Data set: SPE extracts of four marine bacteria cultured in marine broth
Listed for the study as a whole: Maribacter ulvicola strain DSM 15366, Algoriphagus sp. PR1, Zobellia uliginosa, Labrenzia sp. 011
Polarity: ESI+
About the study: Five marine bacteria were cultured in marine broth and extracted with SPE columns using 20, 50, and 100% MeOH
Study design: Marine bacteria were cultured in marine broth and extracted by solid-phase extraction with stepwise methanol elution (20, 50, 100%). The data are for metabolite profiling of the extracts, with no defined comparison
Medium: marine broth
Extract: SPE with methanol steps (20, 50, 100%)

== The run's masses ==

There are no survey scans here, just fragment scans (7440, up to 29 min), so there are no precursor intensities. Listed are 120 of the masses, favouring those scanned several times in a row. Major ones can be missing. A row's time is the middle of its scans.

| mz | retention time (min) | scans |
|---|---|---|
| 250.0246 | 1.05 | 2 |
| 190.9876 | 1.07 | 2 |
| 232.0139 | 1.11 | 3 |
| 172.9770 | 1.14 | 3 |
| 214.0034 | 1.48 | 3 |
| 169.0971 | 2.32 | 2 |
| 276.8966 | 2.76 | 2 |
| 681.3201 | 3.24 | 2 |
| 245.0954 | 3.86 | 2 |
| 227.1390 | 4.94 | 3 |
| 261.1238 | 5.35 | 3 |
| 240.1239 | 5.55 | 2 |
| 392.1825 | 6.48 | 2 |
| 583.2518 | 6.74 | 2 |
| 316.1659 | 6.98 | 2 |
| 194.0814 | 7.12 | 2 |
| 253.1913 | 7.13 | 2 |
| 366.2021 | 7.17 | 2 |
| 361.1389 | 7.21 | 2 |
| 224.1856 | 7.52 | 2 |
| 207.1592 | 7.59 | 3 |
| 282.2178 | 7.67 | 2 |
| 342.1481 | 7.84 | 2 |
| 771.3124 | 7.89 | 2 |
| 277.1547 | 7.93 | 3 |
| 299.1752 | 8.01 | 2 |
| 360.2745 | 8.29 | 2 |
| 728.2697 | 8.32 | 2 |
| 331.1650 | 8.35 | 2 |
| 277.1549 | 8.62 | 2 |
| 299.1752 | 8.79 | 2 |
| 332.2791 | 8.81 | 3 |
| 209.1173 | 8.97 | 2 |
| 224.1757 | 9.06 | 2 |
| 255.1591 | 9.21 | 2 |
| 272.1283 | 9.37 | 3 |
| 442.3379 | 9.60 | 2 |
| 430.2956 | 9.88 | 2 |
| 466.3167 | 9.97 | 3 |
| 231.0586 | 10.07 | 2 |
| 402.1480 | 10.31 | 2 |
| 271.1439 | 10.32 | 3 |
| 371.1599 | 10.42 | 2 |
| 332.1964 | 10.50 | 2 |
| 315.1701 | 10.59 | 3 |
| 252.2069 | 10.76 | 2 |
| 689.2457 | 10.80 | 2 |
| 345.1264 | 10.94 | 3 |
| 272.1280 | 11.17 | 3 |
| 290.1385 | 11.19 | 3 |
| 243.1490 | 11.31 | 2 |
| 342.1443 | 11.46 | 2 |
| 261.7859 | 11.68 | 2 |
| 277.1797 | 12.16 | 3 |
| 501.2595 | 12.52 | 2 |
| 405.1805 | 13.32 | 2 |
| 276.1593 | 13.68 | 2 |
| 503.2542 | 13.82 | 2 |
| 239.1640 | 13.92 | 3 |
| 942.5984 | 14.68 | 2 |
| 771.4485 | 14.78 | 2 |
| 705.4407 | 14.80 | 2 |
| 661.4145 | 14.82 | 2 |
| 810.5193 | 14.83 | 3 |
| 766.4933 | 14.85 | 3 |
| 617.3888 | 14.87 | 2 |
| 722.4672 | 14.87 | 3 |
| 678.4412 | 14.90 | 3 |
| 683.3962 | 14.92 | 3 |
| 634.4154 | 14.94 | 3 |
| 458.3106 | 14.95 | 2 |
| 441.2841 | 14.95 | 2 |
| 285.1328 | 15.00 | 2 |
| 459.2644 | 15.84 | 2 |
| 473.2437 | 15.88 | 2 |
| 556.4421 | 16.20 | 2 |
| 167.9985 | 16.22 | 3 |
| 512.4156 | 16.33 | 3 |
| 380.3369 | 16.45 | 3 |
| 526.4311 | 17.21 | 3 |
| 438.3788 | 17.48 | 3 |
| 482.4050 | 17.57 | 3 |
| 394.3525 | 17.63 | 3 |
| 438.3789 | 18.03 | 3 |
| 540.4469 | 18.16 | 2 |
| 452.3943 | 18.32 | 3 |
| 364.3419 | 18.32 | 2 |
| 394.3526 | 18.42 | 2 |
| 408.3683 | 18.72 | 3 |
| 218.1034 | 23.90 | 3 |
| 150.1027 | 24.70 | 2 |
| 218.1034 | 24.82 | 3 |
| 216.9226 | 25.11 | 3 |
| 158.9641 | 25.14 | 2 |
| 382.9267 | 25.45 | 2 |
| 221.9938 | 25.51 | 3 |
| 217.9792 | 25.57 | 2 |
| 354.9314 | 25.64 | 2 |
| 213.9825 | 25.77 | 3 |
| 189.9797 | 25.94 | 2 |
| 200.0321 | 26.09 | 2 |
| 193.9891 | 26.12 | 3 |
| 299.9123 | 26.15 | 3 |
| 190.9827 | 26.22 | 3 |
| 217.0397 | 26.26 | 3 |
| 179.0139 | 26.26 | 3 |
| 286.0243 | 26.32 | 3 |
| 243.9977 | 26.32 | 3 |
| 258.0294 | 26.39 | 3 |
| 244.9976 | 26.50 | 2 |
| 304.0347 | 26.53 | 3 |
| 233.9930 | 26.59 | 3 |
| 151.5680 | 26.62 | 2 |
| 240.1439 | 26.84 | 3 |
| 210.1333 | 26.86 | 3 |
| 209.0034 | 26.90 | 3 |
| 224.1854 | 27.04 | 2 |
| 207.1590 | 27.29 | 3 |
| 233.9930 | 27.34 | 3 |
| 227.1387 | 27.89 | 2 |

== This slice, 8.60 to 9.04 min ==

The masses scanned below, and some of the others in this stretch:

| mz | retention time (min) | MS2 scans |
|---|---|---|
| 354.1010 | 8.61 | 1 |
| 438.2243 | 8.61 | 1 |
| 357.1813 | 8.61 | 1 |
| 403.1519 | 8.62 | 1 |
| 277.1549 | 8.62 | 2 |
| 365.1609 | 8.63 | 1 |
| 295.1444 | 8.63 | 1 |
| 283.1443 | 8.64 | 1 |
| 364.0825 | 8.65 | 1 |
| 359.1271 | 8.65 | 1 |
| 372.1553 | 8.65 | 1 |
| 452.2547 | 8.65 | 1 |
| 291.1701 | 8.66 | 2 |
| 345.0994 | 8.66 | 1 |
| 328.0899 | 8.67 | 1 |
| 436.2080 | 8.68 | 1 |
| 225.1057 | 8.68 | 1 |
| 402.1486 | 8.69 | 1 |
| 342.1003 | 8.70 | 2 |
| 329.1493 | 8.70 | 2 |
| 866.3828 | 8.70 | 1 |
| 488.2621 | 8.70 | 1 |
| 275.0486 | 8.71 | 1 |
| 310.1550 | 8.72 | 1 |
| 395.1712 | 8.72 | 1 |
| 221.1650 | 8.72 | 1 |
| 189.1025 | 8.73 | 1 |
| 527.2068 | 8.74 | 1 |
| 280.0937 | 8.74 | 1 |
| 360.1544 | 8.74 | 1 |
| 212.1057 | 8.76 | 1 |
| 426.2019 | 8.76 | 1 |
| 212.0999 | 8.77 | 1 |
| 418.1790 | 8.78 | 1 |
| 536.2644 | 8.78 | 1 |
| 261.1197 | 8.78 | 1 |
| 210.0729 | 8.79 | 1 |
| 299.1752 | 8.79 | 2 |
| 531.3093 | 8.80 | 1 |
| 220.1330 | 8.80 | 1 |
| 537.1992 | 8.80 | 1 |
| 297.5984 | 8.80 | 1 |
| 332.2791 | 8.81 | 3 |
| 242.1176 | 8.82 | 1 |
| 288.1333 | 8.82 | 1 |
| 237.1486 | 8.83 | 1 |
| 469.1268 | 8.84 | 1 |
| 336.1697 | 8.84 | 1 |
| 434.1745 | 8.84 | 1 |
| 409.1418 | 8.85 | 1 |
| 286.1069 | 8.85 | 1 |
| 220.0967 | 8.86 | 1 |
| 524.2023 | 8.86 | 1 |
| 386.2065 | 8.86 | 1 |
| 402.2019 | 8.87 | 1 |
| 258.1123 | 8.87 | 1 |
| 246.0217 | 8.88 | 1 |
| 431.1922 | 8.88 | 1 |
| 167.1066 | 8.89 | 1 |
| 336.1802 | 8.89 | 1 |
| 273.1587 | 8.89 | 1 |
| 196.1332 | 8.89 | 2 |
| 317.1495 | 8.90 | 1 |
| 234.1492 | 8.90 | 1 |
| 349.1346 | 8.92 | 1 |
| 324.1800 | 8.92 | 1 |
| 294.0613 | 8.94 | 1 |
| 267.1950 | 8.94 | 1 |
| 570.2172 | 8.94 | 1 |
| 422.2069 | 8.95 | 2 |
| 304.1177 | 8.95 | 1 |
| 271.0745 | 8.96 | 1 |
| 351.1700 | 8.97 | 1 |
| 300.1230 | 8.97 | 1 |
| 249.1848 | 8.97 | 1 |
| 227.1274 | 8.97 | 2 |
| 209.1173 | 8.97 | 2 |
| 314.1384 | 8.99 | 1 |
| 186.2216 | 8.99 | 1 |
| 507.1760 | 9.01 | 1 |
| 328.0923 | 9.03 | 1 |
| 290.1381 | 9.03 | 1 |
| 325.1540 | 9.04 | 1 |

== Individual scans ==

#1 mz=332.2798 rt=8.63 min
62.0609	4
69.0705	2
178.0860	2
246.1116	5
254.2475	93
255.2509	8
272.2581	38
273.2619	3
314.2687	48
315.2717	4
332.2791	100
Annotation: Likely formula C18H37NO4 ([M+H]+, ion C18H38NO4+).
Peak assignments:
62.0609 = C2H8NO+
254.2475 = C16H32NO+ (C2H6O3 lost)
272.2581 = C16H34NO2+ (C2H4O2 lost)
314.2687 = C18H36NO3+ (H2O lost)
332.2791 = C18H38NO4+ precursor

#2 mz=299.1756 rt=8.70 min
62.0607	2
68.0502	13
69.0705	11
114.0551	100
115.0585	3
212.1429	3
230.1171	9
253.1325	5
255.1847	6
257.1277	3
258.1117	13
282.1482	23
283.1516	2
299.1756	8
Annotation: Tentative composition C18H23N2O2+.
Peak assignments:
68.0502 = C4H6N+
69.0705 = C5H9+
114.0551 = C5H8NO2+ (C13H15N lost)
230.1171 = C14H16NO2+ (C4H7N lost)
253.1325 = C16H17N2O+ (C2H6O lost)
255.1847 = C17H23N2+ (CO2 lost)
282.1482 = C18H20NO2+ (NH3 lost)
299.1756 = C18H23N2O2+ precursor

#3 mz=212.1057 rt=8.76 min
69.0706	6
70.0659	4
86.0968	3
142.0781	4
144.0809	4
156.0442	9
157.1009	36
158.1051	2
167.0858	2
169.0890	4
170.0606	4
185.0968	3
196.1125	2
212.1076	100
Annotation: Mass differences fit C4H8 to 156.0442. Small ions: 157.1009 C12H13+, 144.0809 C10H10N+, 86.0968 C5H12N+, 70.0659 C4H8N+, 69.0706 C5H9+.

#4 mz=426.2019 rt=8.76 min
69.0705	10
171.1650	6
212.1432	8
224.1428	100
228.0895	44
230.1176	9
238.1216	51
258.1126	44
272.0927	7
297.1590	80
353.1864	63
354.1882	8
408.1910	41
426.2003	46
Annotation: Likely formula C23H27N3O5 ([M+H]+, ion C23H28N3O5+).
Peak assignments:
69.0705 = C5H9+
212.1432 = C15H18N+
224.1428 = C16H18N+
228.0895 = C13H12N2O2+•
230.1176 = C14H16NO2+ (C9H12N2O3 lost)
238.1216 = C16H16NO+ (C7H12N2O4 lost)
258.1126 = C15H16NO3+ (C8H12N2O2 lost)
272.0927 = C15H14NO4+ (C8H14N2O lost)
297.1590 = C18H21N2O2+ (C5H7NO3 lost)
353.1864 = C21H25N2O3+ (C2H3NO2 lost)
408.1910 = C23H26N3O4+ (H2O lost)
426.2003 = C23H28N3O5+ precursor

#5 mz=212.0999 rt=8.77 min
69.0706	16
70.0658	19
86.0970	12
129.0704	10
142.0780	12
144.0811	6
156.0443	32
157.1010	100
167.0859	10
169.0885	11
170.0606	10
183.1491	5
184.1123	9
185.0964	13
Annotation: Small ions: 86.0970 C5H12N+, 70.0658 C4H8N+. Possible markers: 70.0658 (proline immonium).

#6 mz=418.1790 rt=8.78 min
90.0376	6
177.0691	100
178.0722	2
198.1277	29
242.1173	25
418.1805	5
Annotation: Formula candidates: C21H28N3O4S+ 0.69. If right, neutral C21H27N3O4S, [M+H]+. If C21H28N3O4S+: assigned ions: 198.1277 C14H16N+, 90.0376 C3H8NS+.

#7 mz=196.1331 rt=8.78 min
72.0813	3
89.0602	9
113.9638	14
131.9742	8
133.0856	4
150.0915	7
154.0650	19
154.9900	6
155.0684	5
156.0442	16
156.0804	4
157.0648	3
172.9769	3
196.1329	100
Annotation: Tentative composition C11H18NO2+.

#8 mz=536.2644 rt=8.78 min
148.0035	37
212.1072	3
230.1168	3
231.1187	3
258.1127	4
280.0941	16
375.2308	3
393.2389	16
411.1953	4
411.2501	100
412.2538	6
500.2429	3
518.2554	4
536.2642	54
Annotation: [M+Na]+ of C26H43NO7S; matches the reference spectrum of CC(CCC(=O)NCCS(=O)(=O)O)C1CCC2C3C(O)CC4CC(=O)CCC4(C)C3CC(O)C12C.
Peak assignments:
411.2501 = C24H36NaO4+ (C2H7NO3S lost)
536.2642 = C26H43NNaO7S+ precursor

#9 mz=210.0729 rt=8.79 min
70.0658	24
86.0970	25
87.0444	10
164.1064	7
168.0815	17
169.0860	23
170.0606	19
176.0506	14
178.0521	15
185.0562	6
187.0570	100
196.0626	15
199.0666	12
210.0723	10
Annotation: Small ions: 87.0444 C4H7O2+, 86.0970 C5H12N+, 70.0658 C4H8N+. Possible markers: 86.0970 (leucine or isoleucine immonium), 70.0658 (proline immonium).

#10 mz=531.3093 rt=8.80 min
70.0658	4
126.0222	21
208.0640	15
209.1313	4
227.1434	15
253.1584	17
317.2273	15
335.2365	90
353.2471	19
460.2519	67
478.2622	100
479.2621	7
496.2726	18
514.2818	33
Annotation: Appears at about the same time as scan 8, and together they fit one molecule, C26H43NO7S, as [M+Na]+ there and [M+NH4]+ here. That would make the ion C26H47N2O7S+.
Possible structures for C26H43NO7S [M+NH4]+ (probability):
0.44 7-oxo-taurodeoxycholate, CC(CCC(=O)NCCS(=O)(=O)O)C1CCC2C3C(=O)CC4CC(O)CCC4(C)C3CC(O)C12C
0.56 none of these
Peak assignments:
126.0222 = C2H8NO3S+
208.0640 = C7H14NO4S+
227.1434 = C16H19O+
460.2519 = C26H38NO4S+
478.2622 = C26H40NO5S+ (2 H2O + NH3 lost)
496.2726 = C26H42NO6S+ (H2O + NH3 lost)
514.2818 = C26H44NO7S+ (NH3 lost)

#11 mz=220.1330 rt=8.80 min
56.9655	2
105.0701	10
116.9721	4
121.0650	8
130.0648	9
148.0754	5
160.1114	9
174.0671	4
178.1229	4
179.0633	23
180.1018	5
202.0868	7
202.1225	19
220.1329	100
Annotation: Composition C13H18NO2+; not identified further.
Peak assignments:
105.0701 = C8H9+ (C5H9NO2 lost)
121.0650 = C8H9O+ (C5H9NO lost)
130.0648 = C9H8N+ (C4H10O2 lost)
148.0754 = C9H10NO+ (C4H8O lost)
160.1114 = C11H14N+ (C2H4O2 lost)
174.0671 = C11H10O2+•
178.1229 = C11H16NO+ (C2H2O lost)
180.1018 = C10H14NO2+ (C3H4 lost)
202.1225 = C13H16NO+ (H2O lost)
220.1329 = C13H18NO2+ precursor

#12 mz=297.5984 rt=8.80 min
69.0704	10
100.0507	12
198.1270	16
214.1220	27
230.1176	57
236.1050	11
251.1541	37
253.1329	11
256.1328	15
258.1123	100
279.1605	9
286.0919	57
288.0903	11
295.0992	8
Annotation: Small ions: 69.0704 C5H9+.

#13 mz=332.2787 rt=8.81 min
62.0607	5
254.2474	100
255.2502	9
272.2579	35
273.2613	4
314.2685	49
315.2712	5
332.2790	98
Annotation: Likely formula C18H37NO4 ([M+H]+, ion C18H38NO4+).
Peak assignments:
62.0607 = C2H8NO+
254.2474 = C16H32NO+ (C2H6O3 lost)
272.2579 = C16H34NO2+ (C2H4O2 lost)
314.2685 = C18H36NO3+ (H2O lost)
332.2790 = C18H38NO4+ precursor

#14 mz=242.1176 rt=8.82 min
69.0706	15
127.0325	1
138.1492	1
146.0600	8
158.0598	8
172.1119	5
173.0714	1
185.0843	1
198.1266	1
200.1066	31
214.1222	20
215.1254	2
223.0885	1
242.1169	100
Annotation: Composition C15H16NO2+; not identified further.
Peak assignments:
69.0706 = C5H9+ (C10H7NO2 lost)
146.0600 = C9H8NO+ (C6H8O lost)
158.0598 = C10H8NO+ (C5H8O lost)
172.1119 = C12H14N+ (C3H2O2 lost)
200.1066 = C13H14NO+ (C2H2O lost)
214.1222 = C14H16NO+ (CO lost)
242.1169 = C15H16NO2+ precursor

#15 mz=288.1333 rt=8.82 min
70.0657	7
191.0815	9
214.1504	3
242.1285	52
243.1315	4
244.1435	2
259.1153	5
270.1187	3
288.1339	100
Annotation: Formula candidates: C15H18N3O3+ 0.62. If right, neutral C15H17N3O3, [M+H]+. If C15H18N3O3+: assigned ions: 244.1435 C14H18N3O+, 242.1285 C14H16N3O+, 191.0815 C10H11N2O2+, 70.0657 C4H8N+. Mass differences fit CH2O2 to 242.1285.

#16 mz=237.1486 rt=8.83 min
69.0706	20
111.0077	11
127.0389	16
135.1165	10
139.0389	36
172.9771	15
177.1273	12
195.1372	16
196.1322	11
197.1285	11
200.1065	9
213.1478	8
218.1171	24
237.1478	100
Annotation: Composition C14H21O3+; not identified further.
Peak assignments:
69.0706 = C5H9+ (C9H12O3 lost)
111.0077 = C5H3O3+ (C9H18 lost)
127.0389 = C6H7O3+ (C8H14 lost)
135.1165 = C10H15+ (C4H6O3 lost)
139.0389 = C7H7O3+ (C7H14 lost)
177.1273 = C12H17O+ (C2H4O2 lost)
195.1372 = C12H19O2+ (C2H2O lost)
237.1478 = C14H21O3+ precursor

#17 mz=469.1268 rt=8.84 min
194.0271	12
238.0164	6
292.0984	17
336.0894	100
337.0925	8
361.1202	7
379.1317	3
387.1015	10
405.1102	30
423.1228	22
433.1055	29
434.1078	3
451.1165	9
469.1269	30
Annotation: Formula candidates: C20H25N2O9S+ 0.34. Mass differences fit 2 H2O to 433.1055, CH2O2 to 423.1228, CH2O2 + H2O to 405.1102.

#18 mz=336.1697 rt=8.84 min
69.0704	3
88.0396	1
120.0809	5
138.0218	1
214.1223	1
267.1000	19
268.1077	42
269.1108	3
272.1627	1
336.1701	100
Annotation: Likely formula C20H21N3O2 ([M+H]+, ion C20H22N3O2+).
Possible structures for C20H21N3O2 [M+H]+ (probability):
0.14 C=CC(C)(C)c1[nH]c2ccccc2c1C=c1[nH]c(=O)c(=CC)[nH]c1=O
0.05 N=C(N)c1ccc2[nH]c(-c3cccc(OC4CCCC4)c3O)cc2c1
0.81 none of these
Peak assignments:
69.0704 = C5H9+
120.0809 = C8H10N+
267.1000 = C15H13N3O2+•
268.1077 = C15H14N3O2+ (C5H8 lost)
336.1701 = C20H22N3O2+ precursor

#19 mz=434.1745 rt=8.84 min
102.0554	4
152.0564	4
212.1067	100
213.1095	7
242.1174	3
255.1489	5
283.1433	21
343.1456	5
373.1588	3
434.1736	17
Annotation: Formula candidates: C21H28N3O5S+ 0.47.

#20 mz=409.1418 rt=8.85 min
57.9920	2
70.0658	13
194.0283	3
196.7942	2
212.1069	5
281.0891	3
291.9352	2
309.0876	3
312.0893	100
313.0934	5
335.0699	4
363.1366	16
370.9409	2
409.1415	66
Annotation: Formula candidates: C19H25N2O6S+ 0.51. If right, neutral C19H24N2O6S, [M+H]+. If C19H25N2O6S+: peaks explained: 363.1366 C18H23N2O4S+, 312.0893 C14H18NO5S+, 212.1069 C14H14NO+, 70.0658 C4H8N+. Mass differences fit CH2O2 to 363.1366.

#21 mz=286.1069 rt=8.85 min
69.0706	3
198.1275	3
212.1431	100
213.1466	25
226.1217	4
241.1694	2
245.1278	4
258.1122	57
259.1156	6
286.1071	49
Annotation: Tentative composition C16H16NO4+. A better scan would help confirm this.

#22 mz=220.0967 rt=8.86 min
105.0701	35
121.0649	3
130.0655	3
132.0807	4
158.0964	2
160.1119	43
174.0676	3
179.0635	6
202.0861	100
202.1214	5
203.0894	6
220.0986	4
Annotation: Composition C12H14NO3+; not identified further.
Peak assignments:
105.0701 = C8H9+ (C4H5NO3 lost)
132.0807 = C9H10N+ (C3H4O3 lost)
202.0861 = C12H12NO2+ (H2O lost)
220.0986 = C12H14NO3+ precursor

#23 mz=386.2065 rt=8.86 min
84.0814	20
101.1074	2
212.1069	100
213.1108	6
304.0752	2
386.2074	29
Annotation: Likely formula C21H27N3O4 ([M+H]+, ion C21H28N3O4+).
Peak assignments:
84.0814 = C5H10N+
212.1069 = C14H14NO+ (C7H14N2O3 lost)
386.2074 = C21H28N3O4+ precursor

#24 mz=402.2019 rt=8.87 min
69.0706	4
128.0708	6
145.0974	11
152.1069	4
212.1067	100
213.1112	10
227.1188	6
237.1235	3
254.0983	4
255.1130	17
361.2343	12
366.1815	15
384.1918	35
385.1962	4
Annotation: Tentative composition C21H28N3O5+.
Peak assignments:
128.0708 = C6H10NO2+
145.0974 = C6H13N2O2+
212.1067 = C14H14NO+ (C7H14N2O4 lost)
227.1188 = C14H15N2O+ (C7H13NO4 lost)
255.1130 = C15H15N2O2+ (C6H13NO3 lost)
366.1815 = C21H24N3O3+ (2 H2O lost)
384.1918 = C21H26N3O4+ (H2O lost)

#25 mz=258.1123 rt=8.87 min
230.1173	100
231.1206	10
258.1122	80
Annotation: Likely formula C15H15NO3 ([M+H]+, ion C15H16NO3+).
Possible structures for C15H15NO3 [M+H]+ (probability):
0.44 3-(3-formyl-2,5-dimethylpyrrol-1-yl)-4-methylbenzoic acid, Cc1ccc(C(=O)O)cc1-n1c(C)cc(C=O)c1C
0.06 4-(3-formyl-2,5-dimethylpyrrol-1-yl)-3-methylbenzoic acid, Cc1cc(C(=O)O)ccc1-n1c(C)cc(C=O)c1C
0.04 Cc1ccc(-c2cc(C(=O)O)cc(=O)n2C)cc1C
0.46 none of these
Peak assignments:
230.1173 = C14H16NO2+ (CO lost)
258.1122 = C15H16NO3+ precursor

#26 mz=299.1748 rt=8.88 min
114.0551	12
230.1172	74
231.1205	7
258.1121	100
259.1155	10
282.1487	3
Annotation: Tentative composition C18H23N2O2+. A better scan would help confirm this. Much of the strong signal is not assigned to this ion.

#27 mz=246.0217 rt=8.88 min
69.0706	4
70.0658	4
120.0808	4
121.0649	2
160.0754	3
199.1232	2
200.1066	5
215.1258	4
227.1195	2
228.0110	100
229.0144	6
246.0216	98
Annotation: Tentative composition C8H15Cl3NO+.
Possible structures for C8H14Cl3NO [M+H]+ (probability):
0.12 [1-(2,2,2-trichloroethyl)piperidin-4-yl]methanol, OCC1CCN(CC(Cl)(Cl)Cl)CC1
0.88 none of these
Peak assignments:
70.0658 = C4H8N+ (C4H7Cl3O lost)
228.0110 = C8H13Cl3N+ (H2O lost)
246.0216 = C8H15Cl3NO+ precursor

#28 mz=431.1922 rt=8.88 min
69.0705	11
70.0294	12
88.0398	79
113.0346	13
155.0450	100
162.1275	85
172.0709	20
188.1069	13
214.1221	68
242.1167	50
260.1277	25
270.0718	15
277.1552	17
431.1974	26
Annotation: Formula candidates: C21H27N4O6+ 0.30. Small ions: 172.0709 C6H10N3O3+, 162.1275 C11H16N+, 155.0450 C6H7N2O3+, 113.0346 C4H5N2O2+, 88.0398 C3H6NO2+, 70.0294 C3H4NO+, 69.0705 C5H9+.

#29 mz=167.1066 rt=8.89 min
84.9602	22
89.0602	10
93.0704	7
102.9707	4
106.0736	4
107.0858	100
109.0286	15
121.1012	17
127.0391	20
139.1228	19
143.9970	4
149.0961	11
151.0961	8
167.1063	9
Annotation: Likely formula C10H14O2 ([M+H]+, ion C10H15O2+).
Peak assignments:
93.0704 = C7H9+ (C3H6O2 lost)
107.0858 = C8H11+ (C2H4O2 lost)
109.0286 = C6H5O2+ (C4H10 lost)
121.1012 = C9H13+ (CH2O2 lost)
149.0961 = C10H13O+ (H2O lost)
167.1063 = C10H15O2+ precursor

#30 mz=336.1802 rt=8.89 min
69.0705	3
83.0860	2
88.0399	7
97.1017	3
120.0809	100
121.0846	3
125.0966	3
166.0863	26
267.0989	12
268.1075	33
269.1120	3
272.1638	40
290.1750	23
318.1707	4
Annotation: Mass differences fit CH2O2 to 290.1750, CH2O2 + H2O to 272.1638. Small ions: 120.0809 C8H10N+, 88.0399 C3H6NO2+. Possible markers: 120.0809 (phenylalanine immonium).

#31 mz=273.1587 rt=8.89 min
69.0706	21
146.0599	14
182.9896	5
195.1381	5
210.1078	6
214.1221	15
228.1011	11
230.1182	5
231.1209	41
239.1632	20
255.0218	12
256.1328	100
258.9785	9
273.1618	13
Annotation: Mass differences fit NH3 to 256.1328, C2H7N to 228.1011. Small ions: 69.0706 C5H9+.

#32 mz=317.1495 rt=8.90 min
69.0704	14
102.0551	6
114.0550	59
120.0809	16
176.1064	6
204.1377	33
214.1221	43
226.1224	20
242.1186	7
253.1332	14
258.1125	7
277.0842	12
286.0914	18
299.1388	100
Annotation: Likely formula C17H20N2O4 ([M+H]+, ion C17H21N2O4+).
Possible structures for C17H20N2O4 [M+H]+ (probability):
0.15 CCC(C)C(=O)C(=O)NC(Cc1c[nH]c2ccccc12)C(=O)O
0.85 none of these
Peak assignments:
69.0704 = C5H9+
102.0551 = C4H8NO2+
114.0550 = C5H8NO2+
120.0809 = C8H10N+ (C9H11NO4 lost)
176.1064 = C11H14NO+ (C6H7NO3 lost)
204.1377 = C13H18NO+ (C4H3NO3 lost)
214.1221 = C14H16NO+ (C3H5NO3 lost)
226.1224 = C15H16NO+ (C2H5NO3 lost)
242.1186 = C15H16NO2+ (C2H5NO2 lost)
253.1332 = C16H17N2O+ (CH2O2 + H2O lost)
258.1125 = C15H16NO3+ (C2H5NO lost)
299.1388 = C17H19N2O3+ (H2O lost)

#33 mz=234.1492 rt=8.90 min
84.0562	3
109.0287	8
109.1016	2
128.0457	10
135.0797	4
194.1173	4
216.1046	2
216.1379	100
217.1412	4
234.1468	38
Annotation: Composition C14H20NO2+; not identified further.
Peak assignments:
109.0287 = C6H5O2+ (C8H15N lost)
216.1379 = C14H18NO+ (H2O lost)
234.1468 = C14H20NO2+ precursor

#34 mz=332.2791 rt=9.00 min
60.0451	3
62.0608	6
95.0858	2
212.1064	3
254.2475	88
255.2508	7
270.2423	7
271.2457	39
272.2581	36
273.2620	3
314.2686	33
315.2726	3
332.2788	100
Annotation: Likely formula C18H37NO4 ([M+H]+, ion C18H38NO4+).
Peak assignments:
62.0608 = C2H8NO+
254.2475 = C16H32NO+ (C2H6O3 lost)
270.2423 = C16H32NO2+ (C2H6O2 lost)
272.2581 = C16H34NO2+ (C2H4O2 lost)
314.2686 = C18H36NO3+ (H2O lost)
332.2788 = C18H38NO4+ precursor

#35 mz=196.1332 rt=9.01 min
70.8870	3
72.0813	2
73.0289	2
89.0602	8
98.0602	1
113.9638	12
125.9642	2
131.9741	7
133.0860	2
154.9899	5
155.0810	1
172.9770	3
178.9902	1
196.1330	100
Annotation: Tentative composition C11H18NO2+.

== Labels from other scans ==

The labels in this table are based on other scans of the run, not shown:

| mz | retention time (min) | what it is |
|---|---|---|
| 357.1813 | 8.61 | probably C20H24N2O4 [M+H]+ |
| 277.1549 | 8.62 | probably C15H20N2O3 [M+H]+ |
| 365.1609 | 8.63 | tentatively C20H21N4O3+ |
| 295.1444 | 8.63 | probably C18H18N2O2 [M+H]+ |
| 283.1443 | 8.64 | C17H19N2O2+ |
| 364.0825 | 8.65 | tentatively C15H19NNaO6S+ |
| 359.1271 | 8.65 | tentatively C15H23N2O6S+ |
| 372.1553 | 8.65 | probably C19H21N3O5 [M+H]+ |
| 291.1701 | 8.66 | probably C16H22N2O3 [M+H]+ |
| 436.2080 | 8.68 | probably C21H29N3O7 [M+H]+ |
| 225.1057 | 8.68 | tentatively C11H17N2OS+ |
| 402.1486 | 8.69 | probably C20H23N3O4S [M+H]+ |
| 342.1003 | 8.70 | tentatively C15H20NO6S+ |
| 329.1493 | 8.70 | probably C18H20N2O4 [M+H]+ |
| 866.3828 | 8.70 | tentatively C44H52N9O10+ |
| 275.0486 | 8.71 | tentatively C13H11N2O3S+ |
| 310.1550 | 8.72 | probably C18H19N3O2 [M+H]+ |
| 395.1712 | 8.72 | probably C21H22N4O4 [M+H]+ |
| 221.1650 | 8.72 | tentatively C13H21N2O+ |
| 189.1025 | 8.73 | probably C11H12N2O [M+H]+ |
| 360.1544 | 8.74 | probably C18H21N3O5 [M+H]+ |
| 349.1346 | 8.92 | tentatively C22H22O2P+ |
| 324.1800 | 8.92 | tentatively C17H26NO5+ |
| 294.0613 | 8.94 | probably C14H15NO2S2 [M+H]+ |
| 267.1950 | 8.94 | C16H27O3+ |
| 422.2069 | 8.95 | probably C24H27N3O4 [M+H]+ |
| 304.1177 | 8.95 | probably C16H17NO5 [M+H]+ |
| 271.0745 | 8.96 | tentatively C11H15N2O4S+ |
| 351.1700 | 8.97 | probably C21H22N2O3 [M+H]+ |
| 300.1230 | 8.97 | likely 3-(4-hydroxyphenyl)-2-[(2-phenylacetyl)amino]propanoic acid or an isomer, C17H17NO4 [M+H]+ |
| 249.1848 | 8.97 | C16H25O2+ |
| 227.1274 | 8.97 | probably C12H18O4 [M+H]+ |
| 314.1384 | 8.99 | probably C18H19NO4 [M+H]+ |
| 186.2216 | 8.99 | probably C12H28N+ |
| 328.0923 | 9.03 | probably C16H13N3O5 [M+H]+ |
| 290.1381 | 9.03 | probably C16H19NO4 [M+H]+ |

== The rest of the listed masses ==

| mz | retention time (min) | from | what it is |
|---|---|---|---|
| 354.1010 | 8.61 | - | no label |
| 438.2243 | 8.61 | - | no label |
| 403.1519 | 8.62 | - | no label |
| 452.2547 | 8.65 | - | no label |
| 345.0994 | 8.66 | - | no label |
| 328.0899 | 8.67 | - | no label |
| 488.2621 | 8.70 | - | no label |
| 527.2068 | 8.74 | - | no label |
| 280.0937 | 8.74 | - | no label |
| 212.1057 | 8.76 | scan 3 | no label |
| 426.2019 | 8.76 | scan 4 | probably C23H27N3O5 [M+H]+ |
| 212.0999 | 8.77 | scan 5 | no label |
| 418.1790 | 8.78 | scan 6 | no label |
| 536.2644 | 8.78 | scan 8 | putatively CC(CCC(=O)NCCS(=O)(=O)O)C1CCC2C3C(O)CC4CC(=O)CCC4(C)C3CC(O)C12C, C26H43NO7S [M+Na]+ |
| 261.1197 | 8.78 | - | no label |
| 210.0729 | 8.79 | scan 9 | no label |
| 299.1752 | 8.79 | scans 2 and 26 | tentatively C18H23N2O2+ |
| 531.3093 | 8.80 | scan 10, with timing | probably [M+NH4]+ of the molecule that gives 536.2644 (C26H43NO7S) |
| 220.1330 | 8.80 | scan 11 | C13H18NO2+ |
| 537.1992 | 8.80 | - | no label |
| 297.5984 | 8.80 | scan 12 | no label |
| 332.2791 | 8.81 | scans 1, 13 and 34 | probably C18H37NO4 [M+H]+ |
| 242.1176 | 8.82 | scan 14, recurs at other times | C15H16NO2+ (perhaps background, or a peak's tail) |
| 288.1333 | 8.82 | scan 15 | no label |
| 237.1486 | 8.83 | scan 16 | C14H21O3+ |
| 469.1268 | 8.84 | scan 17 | no label |
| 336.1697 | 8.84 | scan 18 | probably C20H21N3O2 [M+H]+ |
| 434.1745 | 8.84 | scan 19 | no label |
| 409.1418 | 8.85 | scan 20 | no label |
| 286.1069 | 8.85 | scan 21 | tentatively C16H16NO4+ |
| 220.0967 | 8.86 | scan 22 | C12H14NO3+ |
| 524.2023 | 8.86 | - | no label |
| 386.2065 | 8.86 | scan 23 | probably C21H27N3O4 [M+H]+ |
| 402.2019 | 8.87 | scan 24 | tentatively C21H28N3O5+ |
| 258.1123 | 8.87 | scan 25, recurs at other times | probably C15H15NO3 [M+H]+ (perhaps background, or a peak's tail) |
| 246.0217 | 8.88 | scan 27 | tentatively C8H15Cl3NO+ |
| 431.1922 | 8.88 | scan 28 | no label |
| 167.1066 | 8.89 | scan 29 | probably C10H14O2 [M+H]+ |
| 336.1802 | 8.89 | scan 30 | no label |
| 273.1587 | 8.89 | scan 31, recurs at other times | no label (perhaps background, or a peak's tail) |
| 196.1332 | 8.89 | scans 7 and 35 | tentatively C11H18NO2+ |
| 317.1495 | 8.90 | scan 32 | probably C17H20N2O4 [M+H]+ |
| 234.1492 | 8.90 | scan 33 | C14H20NO2+ |
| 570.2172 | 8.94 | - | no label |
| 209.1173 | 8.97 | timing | probably [M+H-H2O]+ of the molecule that gives 227.1274 (C12H18O4) |
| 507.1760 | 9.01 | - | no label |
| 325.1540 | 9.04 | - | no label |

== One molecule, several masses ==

- At 8.78 min, 2 masses probably come from one molecule, putatively CC(CCC(=O)NCCS(=O)(=O)O)C1CCC2C3C(O)CC4CC(=O)CCC4(C)C3CC(O)C12C (C26H43NO7S): 536.2644 [M+Na]+ and 531.3093 [M+NH4]+.
- At 8.97 min, 2 masses probably come from one molecule, C12H18O4: 227.1274 [M+H]+ and 209.1173 [M+H-H2O]+.